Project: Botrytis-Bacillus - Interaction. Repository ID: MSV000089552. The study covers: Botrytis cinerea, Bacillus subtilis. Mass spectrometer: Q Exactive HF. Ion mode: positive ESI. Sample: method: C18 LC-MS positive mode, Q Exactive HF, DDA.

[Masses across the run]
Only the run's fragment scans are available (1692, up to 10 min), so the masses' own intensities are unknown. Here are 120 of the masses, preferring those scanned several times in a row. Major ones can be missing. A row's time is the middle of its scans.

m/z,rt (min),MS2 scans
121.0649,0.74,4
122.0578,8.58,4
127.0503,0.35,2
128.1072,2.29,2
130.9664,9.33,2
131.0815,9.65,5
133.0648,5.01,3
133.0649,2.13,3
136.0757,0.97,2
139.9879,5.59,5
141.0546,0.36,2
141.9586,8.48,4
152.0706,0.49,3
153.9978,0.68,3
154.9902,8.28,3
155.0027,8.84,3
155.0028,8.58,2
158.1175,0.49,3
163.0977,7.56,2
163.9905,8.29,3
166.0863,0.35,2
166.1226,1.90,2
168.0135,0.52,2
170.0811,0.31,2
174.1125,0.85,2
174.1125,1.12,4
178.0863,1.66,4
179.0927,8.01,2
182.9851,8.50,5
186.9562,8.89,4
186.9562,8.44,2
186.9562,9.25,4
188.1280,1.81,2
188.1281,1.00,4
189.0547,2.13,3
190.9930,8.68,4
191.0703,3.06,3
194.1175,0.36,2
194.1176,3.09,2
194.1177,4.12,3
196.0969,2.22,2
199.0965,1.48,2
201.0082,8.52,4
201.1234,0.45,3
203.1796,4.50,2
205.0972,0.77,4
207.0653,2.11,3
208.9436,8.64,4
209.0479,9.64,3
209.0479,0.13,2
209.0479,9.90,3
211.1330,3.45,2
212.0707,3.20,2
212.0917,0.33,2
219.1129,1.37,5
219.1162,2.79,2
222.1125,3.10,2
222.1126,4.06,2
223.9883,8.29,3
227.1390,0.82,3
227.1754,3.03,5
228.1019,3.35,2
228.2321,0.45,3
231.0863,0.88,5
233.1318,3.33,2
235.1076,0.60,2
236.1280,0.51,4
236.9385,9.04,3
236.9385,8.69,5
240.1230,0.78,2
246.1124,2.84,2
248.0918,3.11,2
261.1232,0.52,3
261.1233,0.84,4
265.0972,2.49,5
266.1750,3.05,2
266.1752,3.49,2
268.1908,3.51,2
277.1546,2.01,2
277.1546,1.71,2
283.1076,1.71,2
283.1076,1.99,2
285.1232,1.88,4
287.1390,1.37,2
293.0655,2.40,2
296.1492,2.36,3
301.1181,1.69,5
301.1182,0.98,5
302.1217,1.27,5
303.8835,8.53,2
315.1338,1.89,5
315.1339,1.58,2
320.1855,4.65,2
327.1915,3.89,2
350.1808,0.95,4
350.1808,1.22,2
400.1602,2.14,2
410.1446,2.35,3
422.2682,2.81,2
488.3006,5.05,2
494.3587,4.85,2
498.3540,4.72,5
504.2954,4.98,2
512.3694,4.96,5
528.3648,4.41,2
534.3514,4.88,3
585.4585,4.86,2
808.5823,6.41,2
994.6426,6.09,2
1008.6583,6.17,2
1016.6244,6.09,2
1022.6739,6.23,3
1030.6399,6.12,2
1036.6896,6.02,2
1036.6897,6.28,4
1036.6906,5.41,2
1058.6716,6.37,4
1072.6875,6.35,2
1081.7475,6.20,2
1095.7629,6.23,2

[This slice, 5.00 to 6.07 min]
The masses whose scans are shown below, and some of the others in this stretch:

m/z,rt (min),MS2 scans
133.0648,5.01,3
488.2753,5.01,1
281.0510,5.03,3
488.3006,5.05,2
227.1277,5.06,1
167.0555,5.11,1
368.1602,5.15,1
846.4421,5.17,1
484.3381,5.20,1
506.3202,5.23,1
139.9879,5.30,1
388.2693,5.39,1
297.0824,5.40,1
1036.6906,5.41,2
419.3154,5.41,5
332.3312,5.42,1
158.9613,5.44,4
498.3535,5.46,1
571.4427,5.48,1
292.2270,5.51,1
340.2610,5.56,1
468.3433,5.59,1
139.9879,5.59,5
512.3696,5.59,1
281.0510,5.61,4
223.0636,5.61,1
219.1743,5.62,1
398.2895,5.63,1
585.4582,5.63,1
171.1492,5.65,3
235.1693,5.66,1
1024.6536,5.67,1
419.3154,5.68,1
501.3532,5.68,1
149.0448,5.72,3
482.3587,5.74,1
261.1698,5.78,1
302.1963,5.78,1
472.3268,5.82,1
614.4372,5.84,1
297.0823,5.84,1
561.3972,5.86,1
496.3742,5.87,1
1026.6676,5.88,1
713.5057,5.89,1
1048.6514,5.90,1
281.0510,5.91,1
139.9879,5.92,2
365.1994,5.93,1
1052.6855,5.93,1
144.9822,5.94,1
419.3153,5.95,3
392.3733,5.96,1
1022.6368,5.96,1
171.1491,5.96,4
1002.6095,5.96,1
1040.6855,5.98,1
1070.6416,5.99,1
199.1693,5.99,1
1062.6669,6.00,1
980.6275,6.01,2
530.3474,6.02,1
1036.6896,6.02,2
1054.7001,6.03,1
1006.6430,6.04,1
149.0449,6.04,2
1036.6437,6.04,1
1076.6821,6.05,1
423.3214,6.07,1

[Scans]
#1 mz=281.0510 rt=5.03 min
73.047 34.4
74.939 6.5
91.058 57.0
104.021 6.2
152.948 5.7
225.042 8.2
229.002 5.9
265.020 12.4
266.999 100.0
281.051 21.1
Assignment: Likely siloxane background ion.

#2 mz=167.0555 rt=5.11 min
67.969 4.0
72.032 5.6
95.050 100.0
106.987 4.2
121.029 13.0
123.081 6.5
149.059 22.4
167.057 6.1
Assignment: No confident match or formula.

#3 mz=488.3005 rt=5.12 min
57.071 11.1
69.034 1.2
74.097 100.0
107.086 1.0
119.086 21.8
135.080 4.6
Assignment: The ion is best explained as C28H42NO6+.

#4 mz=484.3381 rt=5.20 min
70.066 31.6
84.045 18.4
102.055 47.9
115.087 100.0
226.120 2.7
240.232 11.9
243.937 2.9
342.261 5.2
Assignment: Peaks explained: 115.087 C5H11N2O+, 102.055 C4H8NO2+. C25H46N3O6+; most likely C25H45N3O6 as [M+H]+. No structure assigned.

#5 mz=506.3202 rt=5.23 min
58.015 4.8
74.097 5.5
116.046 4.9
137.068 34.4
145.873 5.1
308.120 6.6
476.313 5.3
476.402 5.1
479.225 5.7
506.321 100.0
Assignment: Appears at about the same time as scan 4, and the two masses fit one molecule, C25H45N3O6, as [M+H]+ there and [M+Na]+ here. That would make the ion C25H45N3NaO6+.

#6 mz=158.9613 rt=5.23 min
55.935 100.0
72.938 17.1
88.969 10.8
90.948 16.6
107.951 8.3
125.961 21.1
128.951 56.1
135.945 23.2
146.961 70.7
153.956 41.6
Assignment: Likely salt cluster ion.

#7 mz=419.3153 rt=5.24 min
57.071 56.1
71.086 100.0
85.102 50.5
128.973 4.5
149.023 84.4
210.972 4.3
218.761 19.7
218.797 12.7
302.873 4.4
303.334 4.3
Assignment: Assigned product ions: 149.023 C8H5O3+, 85.102 C6H13+, 71.086 C5H11+, 57.071 C4H9+. C26H43O4+; most likely C26H42O4 as [M+H]+. No structure assigned.

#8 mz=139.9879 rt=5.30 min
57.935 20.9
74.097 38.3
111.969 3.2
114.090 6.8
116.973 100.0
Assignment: Likely inorganic or metal-containing ion.

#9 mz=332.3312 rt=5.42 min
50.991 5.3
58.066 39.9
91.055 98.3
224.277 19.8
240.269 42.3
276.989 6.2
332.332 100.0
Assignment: Assigned ions: 240.269 C16H34N+, 91.055 C7H7+, 58.066 C3H8N+. Composition C23H42N+; not identified further.

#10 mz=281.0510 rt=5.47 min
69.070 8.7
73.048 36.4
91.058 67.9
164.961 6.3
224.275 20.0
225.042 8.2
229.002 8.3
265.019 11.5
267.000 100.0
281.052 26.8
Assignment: Likely siloxane background ion.

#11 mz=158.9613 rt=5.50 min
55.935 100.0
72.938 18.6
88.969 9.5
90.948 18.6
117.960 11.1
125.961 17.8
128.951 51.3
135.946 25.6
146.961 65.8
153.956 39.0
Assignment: Likely salt cluster ion.

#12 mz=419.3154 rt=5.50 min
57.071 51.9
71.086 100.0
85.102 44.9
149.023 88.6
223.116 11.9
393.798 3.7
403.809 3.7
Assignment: C26H43O4+; most likely C26H42O4 as [M+H]+. No structure assigned.

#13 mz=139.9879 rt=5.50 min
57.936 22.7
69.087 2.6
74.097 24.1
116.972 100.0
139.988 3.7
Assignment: Likely inorganic or metal-containing ion.

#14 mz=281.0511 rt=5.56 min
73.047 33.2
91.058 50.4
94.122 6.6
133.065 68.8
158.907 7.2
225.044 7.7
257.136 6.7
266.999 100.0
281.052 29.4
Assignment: Likely siloxane background ion.

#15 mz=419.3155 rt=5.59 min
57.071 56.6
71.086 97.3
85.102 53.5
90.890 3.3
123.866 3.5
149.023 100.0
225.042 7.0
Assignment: Fragments: 149.023 C8H5O3+, 71.086 C5H11+. C26H43O4+; most likely C26H42O4 as [M+H]+. No structure assigned.

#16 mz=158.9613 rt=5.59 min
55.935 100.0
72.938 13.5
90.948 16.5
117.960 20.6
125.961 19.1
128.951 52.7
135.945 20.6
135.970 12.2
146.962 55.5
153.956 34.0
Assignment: Likely salt cluster ion.

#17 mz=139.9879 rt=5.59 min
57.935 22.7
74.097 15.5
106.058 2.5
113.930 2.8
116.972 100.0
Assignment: Likely inorganic or metal-containing ion.

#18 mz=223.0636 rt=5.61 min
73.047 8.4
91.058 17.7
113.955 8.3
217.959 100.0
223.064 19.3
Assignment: Likely metal adduct ion. This scan alone may not settle the call.

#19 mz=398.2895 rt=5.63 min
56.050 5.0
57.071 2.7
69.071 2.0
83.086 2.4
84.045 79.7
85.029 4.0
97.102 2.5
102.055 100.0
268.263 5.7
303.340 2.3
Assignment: Assigned product ions: 102.055 C4H8NO2+, 84.045 C4H6NO+, 56.050 C3H6N+. Composition C22H40NO5+; not identified further.

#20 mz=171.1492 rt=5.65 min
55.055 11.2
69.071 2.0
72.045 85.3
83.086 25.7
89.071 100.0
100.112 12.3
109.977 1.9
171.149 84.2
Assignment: Assigned product ions: 89.071 C3H9N2O+, 72.045 C3H6NO+. C9H19N2O+; most likely C9H18N2O as [M+H]+. No structure assigned.
Candidates for C9H18N2O [M+H]+, with the chance of each:
3-Cyclohexyl-1,1-dimethylurea, CN(C)C(=O)NC1CCCCC1 (28%)
other (72%)

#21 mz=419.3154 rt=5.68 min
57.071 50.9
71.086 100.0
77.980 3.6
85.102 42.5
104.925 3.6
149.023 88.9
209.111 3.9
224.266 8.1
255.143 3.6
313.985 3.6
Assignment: Fragment formulas: 149.023 C8H5O3+, 71.086 C5H11+, 57.071 C4H9+. C26H43O4+; most likely C26H42O4 as [M+H]+. No structure assigned.

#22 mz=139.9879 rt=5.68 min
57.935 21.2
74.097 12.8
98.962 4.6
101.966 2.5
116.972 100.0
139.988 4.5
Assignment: Likely inorganic or metal-containing ion.

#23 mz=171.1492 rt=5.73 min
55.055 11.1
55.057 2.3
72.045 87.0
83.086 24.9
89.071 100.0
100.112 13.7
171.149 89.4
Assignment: C9H19N2O+; most likely C9H18N2O as [M+H]+. No structure assigned.
Candidates for C9H18N2O [M+H]+, with the chance of each:
3-Cyclohexyl-1,1-dimethylurea, CN(C)C(=O)NC1CCCCC1 (28%)
other (72%)

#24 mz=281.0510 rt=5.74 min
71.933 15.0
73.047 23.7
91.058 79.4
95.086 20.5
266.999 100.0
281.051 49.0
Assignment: Likely siloxane background ion. This scan alone may not settle the call.

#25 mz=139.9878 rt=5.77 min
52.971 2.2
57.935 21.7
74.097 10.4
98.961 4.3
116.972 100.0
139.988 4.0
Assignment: Likely inorganic or metal-containing ion.

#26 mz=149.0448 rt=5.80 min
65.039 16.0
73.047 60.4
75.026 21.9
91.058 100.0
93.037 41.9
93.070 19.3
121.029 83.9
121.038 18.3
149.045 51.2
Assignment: No annotation.

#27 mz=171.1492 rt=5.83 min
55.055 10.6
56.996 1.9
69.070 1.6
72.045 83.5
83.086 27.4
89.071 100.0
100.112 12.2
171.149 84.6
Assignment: Fragments: 100.112 C6H14N+, 89.071 C3H9N2O+, 83.086 C6H11+, 72.045 C3H6NO+, 55.055 C4H7+. C9H19N2O+; most likely C9H18N2O as [M+H]+. No structure assigned.
Candidates for C9H18N2O [M+H]+, with the chance of each:
3-Cyclohexyl-1,1-dimethylurea, CN(C)C(=O)NC1CCCCC1 (28%)
other (72%)

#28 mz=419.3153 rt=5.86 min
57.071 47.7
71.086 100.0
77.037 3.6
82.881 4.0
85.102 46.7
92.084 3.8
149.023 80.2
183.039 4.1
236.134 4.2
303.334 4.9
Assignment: Assigned ions: 149.023 C8H5O3+, 85.102 C6H13+, 71.086 C5H11+, 57.071 C4H9+. C26H43O4+; most likely C26H42O4 as [M+H]+. No structure assigned.

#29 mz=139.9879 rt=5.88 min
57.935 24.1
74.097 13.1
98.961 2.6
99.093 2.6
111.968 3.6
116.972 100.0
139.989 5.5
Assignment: Likely inorganic or metal-containing ion. This scan alone may not settle the call.

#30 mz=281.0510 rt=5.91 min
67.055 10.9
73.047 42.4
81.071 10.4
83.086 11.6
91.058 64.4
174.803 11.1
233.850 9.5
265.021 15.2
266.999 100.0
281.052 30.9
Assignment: Likely siloxane background ion.

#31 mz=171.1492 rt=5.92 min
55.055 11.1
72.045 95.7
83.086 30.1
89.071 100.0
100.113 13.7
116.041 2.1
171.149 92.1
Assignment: Assigned product ions: 100.113 C6H14N+, 89.071 C3H9N2O+, 83.086 C6H11+, 72.045 C3H6NO+, 55.055 C4H7+. C9H19N2O+; most likely C9H18N2O as [M+H]+. No structure assigned.
Candidates for C9H18N2O [M+H]+, with the chance of each:
3-Cyclohexyl-1,1-dimethylurea, CN(C)C(=O)NC1CCCCC1 (28%)
other (72%)

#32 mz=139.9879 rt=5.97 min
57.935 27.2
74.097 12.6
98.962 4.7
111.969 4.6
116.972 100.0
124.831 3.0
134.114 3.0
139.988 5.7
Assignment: Likely inorganic or metal-containing ion. This scan alone may not settle the call.

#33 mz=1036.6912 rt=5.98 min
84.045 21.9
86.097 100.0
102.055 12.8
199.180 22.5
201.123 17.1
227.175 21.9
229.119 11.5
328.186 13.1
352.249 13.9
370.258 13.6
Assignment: Fragment formulas: 352.249 C20H34NO4+, 199.180 C11H23N2O+, 86.097 C5H12N+, 84.045 C4H6NO+. C53H94N7O13+; most likely C53H93N7O13 as [M+H]+. No structure assigned.

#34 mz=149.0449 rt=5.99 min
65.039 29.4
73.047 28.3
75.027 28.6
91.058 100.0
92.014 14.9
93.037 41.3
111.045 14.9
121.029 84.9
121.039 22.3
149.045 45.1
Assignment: Fragments with one fitting formula: 111.045 C6H7O2+.

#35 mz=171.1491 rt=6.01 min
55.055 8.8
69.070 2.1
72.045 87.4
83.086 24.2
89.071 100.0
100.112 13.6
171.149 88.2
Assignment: Fragments: 89.071 C3H9N2O+, 83.086 C6H11+, 72.045 C3H6NO+. C9H19N2O+; most likely C9H18N2O as [M+H]+. No structure assigned.
Candidates for C9H18N2O [M+H]+, with the chance of each:
3-Cyclohexyl-1,1-dimethylurea, CN(C)C(=O)NC1CCCCC1 (28%)
other (72%)

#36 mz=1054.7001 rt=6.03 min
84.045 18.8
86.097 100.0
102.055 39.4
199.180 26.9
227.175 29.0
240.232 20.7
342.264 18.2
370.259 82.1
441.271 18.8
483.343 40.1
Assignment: Fragments: 227.175 C12H23N2O2+, 102.055 C4H8NO2+, 86.097 C5H12N+. Tentatively CCC(C)CCCCCCCCC(O)CC(=O)NC(CCC(=O)O)C(=O)NC(CC(C)C)C(=O)NC(CC(C)C)C(=O)NC(C(=O)NC(CC(=O)O)C(=O)NC(CC(C)C)C(=O)NC(CC(C)C)C(=O)O)C(C)C or a related isomer (C53H95N7O14, [M+H]+).
Candidates for C53H95N7O14 [M+H]+, with the chance of each:
CCC(C)CCCCCCCCC(O)CC(=O)NC(CCC(=O)O)C(=O)NC(CC(C)C)C(=O)NC(CC(C)C)C(=O)NC(C(=O)NC(CC(=O)O)C(=O)NC(CC(C)C)C(=O)NC(CC(C)C)C(=O)O)C(C)C (19%)
CC(C)CCCCCCCCCC(O)CC(=O)NC(CCC(=O)O)C(=O)NC(CC(C)C)C(=O)NC(CC(C)C)C(=O)NC(C(=O)NC(CC(=O)O)C(=O)NC(CC(C)C)C(=O)NC(CC(C)C)C(=O)O)C(C)C (12%)
Gageostatin B, CCC(C)CC(C)CCCCCC(O)CC(=O)NC(CCC(=O)O)C(=O)NC(CC(C)C)C(=O)NC(CC(C)C)C(=O)NC(C(=O)NC(CC(=O)O)C(=O)NC(CC(C)C)C(=O)NC(CC(C)C)C(=O)O)C(C)C (5%)
other (64%)

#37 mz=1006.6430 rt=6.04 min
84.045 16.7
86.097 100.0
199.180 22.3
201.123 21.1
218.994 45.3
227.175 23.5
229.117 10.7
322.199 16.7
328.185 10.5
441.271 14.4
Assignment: Fragment formulas: 322.199 C14H24N7O2+, 227.175 C12H23N2O2+, 199.180 C11H23N2O+, 86.097 C5H12N+. C51H88N7O13+; most likely C51H87N7O13 as [M+H]+. No structure assigned.

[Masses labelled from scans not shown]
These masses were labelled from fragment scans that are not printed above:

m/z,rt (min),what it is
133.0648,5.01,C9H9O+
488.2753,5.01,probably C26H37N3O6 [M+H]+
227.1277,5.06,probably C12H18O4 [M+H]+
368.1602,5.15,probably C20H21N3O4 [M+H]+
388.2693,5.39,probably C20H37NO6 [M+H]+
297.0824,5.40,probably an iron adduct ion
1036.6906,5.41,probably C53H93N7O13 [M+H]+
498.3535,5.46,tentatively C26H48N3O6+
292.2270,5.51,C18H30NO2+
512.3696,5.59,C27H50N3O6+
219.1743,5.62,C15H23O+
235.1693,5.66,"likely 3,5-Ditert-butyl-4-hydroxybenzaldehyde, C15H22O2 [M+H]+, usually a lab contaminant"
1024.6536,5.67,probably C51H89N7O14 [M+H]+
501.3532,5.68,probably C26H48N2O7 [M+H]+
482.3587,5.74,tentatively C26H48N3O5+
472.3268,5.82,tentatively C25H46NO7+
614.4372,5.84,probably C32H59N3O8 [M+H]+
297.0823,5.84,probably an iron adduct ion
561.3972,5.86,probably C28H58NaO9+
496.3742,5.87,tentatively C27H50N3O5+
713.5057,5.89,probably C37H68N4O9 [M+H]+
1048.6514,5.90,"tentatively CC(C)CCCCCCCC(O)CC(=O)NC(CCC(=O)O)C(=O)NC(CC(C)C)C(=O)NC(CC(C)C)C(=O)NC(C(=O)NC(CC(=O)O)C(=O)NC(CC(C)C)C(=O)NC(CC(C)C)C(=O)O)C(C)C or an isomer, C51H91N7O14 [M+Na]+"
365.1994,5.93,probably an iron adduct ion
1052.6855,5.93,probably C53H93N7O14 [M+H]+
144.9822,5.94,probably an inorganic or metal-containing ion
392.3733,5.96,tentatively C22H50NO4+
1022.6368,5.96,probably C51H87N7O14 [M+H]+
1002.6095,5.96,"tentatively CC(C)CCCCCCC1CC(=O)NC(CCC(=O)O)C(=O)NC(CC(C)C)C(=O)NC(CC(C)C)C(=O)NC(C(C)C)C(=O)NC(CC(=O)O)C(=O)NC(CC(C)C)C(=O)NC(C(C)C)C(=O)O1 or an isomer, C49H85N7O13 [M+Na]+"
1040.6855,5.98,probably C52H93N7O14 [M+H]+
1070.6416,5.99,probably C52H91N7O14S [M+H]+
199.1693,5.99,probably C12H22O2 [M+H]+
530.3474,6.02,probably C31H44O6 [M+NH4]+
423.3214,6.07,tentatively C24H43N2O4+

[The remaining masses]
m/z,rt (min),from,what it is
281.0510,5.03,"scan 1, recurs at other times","probably a siloxane background ion (perhaps background, or a peak's tail)"
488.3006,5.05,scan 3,C28H42NO6+
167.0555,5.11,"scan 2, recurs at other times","unlabelled (perhaps background, or a peak's tail)"
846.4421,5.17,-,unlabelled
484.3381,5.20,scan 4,probably C25H45N3O6 [M+H]+
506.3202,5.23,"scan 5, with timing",probably [M+Na]+ of the molecule that gives 484.3381 (C25H45N3O6)
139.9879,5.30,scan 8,probably an inorganic or metal-containing ion
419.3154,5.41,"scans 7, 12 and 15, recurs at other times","probably C26H42O4 [M+H]+ (perhaps background, or a peak's tail)"
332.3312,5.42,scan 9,C23H42N+
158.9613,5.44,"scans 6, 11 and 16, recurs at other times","probably a salt cluster ion (perhaps background, or a peak's tail)"
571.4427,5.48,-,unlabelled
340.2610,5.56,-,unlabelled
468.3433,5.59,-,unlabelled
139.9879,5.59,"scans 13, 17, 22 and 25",probably an inorganic or metal-containing ion
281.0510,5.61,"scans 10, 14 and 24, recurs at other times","probably a siloxane background ion (perhaps background, or a peak's tail)"
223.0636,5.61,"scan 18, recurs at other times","probably a metal adduct ion (perhaps background, or a peak's tail)"
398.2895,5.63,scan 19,C22H40NO5+
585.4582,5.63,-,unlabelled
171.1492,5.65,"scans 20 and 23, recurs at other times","probably C9H18N2O [M+H]+ (perhaps background, or a peak's tail)"
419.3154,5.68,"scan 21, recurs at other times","probably C26H42O4 [M+H]+ (perhaps background, or a peak's tail)"
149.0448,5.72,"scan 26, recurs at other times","unlabelled (perhaps background, or a peak's tail)"
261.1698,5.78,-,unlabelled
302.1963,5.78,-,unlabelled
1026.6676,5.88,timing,probably [M+H]+ of the molecule that gives 1048.6514 (C51H91N7O14)
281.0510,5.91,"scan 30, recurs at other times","probably a siloxane background ion (perhaps background, or a peak's tail)"
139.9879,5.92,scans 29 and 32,probably an inorganic or metal-containing ion
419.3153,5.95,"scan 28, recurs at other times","probably C26H42O4 [M+H]+ (perhaps background, or a peak's tail)"
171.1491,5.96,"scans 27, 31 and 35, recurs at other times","probably C9H18N2O [M+H]+ (perhaps background, or a peak's tail)"
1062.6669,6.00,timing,probably [M+Na]+ of the molecule that gives 1040.6855 (C52H93N7O14)
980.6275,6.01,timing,probably [M+H]+ of the molecule that gives 1002.6095 (C49H85N7O13)
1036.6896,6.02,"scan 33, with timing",probably [M+H-H2O]+ of the molecule that gives 1054.7001 (C53H95N7O14)
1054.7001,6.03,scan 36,"tentatively CCC(C)CCCCCCCCC(O)CC(=O)NC(CCC(=O)O)C(=O)NC(CC(C)C)C(=O)NC(CC(C)C)C(=O)NC(C(=O)NC(CC(=O)O)C(=O)NC(CC(C)C)C(=O)NC(CC(C)C)C(=O)O)C(C)C or an isomer, C53H95N7O14 [M+H]+"
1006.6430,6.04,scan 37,probably C51H87N7O13 [M+H]+
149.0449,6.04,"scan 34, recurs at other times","unlabelled (perhaps background, or a peak's tail)"
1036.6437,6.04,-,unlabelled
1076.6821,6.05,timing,probably [M+Na]+ of the molecule that gives 1054.7001 (C53H95N7O14)

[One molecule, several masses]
- At 5.20 min, 2 masses probably come from one molecule, C25H45N3O6: 484.3381 [M+H]+ and 506.3202 [M+Na]+.
- At 5.90 min, 2 masses probably come from one molecule, tentatively CC(C)CCCCCCCC(O)CC(=O)NC(CCC(=O)O)C(=O)NC(CC(C)C)C(=O)NC(CC(C)C)C(=O)NC(C(=O)NC(CC(=O)O)C(=O)NC(CC(C)C)C(=O)NC(CC(C)C)C(=O)O)C(C)C or an isomer (C51H91N7O14): 1048.6514 [M+Na]+ and 1026.6676 [M+H]+.
- At 5.96 min, 2 masses probably come from one molecule, tentatively CC(C)CCCCCCC1CC(=O)NC(CCC(=O)O)C(=O)NC(CC(C)C)C(=O)NC(CC(C)C)C(=O)NC(C(C)C)C(=O)NC(CC(=O)O)C(=O)NC(CC(C)C)C(=O)NC(C(C)C)C(=O)O1 or an isomer (C49H85N7O13): 1002.6095 [M+Na]+ and 980.6275 [M+H]+.
- At 5.98 min, 2 masses probably come from one molecule, C52H93N7O14: 1040.6855 [M+H]+ and 1062.6669 [M+Na]+.
- At 6.03 min, 3 masses probably come from one molecule, tentatively CCC(C)CCCCCCCCC(O)CC(=O)NC(CCC(=O)O)C(=O)NC(CC(C)C)C(=O)NC(CC(C)C)C(=O)NC(C(=O)NC(CC(=O)O)C(=O)NC(CC(C)C)C(=O)NC(CC(C)C)C(=O)O)C(C)C or an isomer (C53H95N7O14): 1054.7001 [M+H]+, 1076.6821 [M+Na]+ and 1036.6896 [M+H-H2O]+.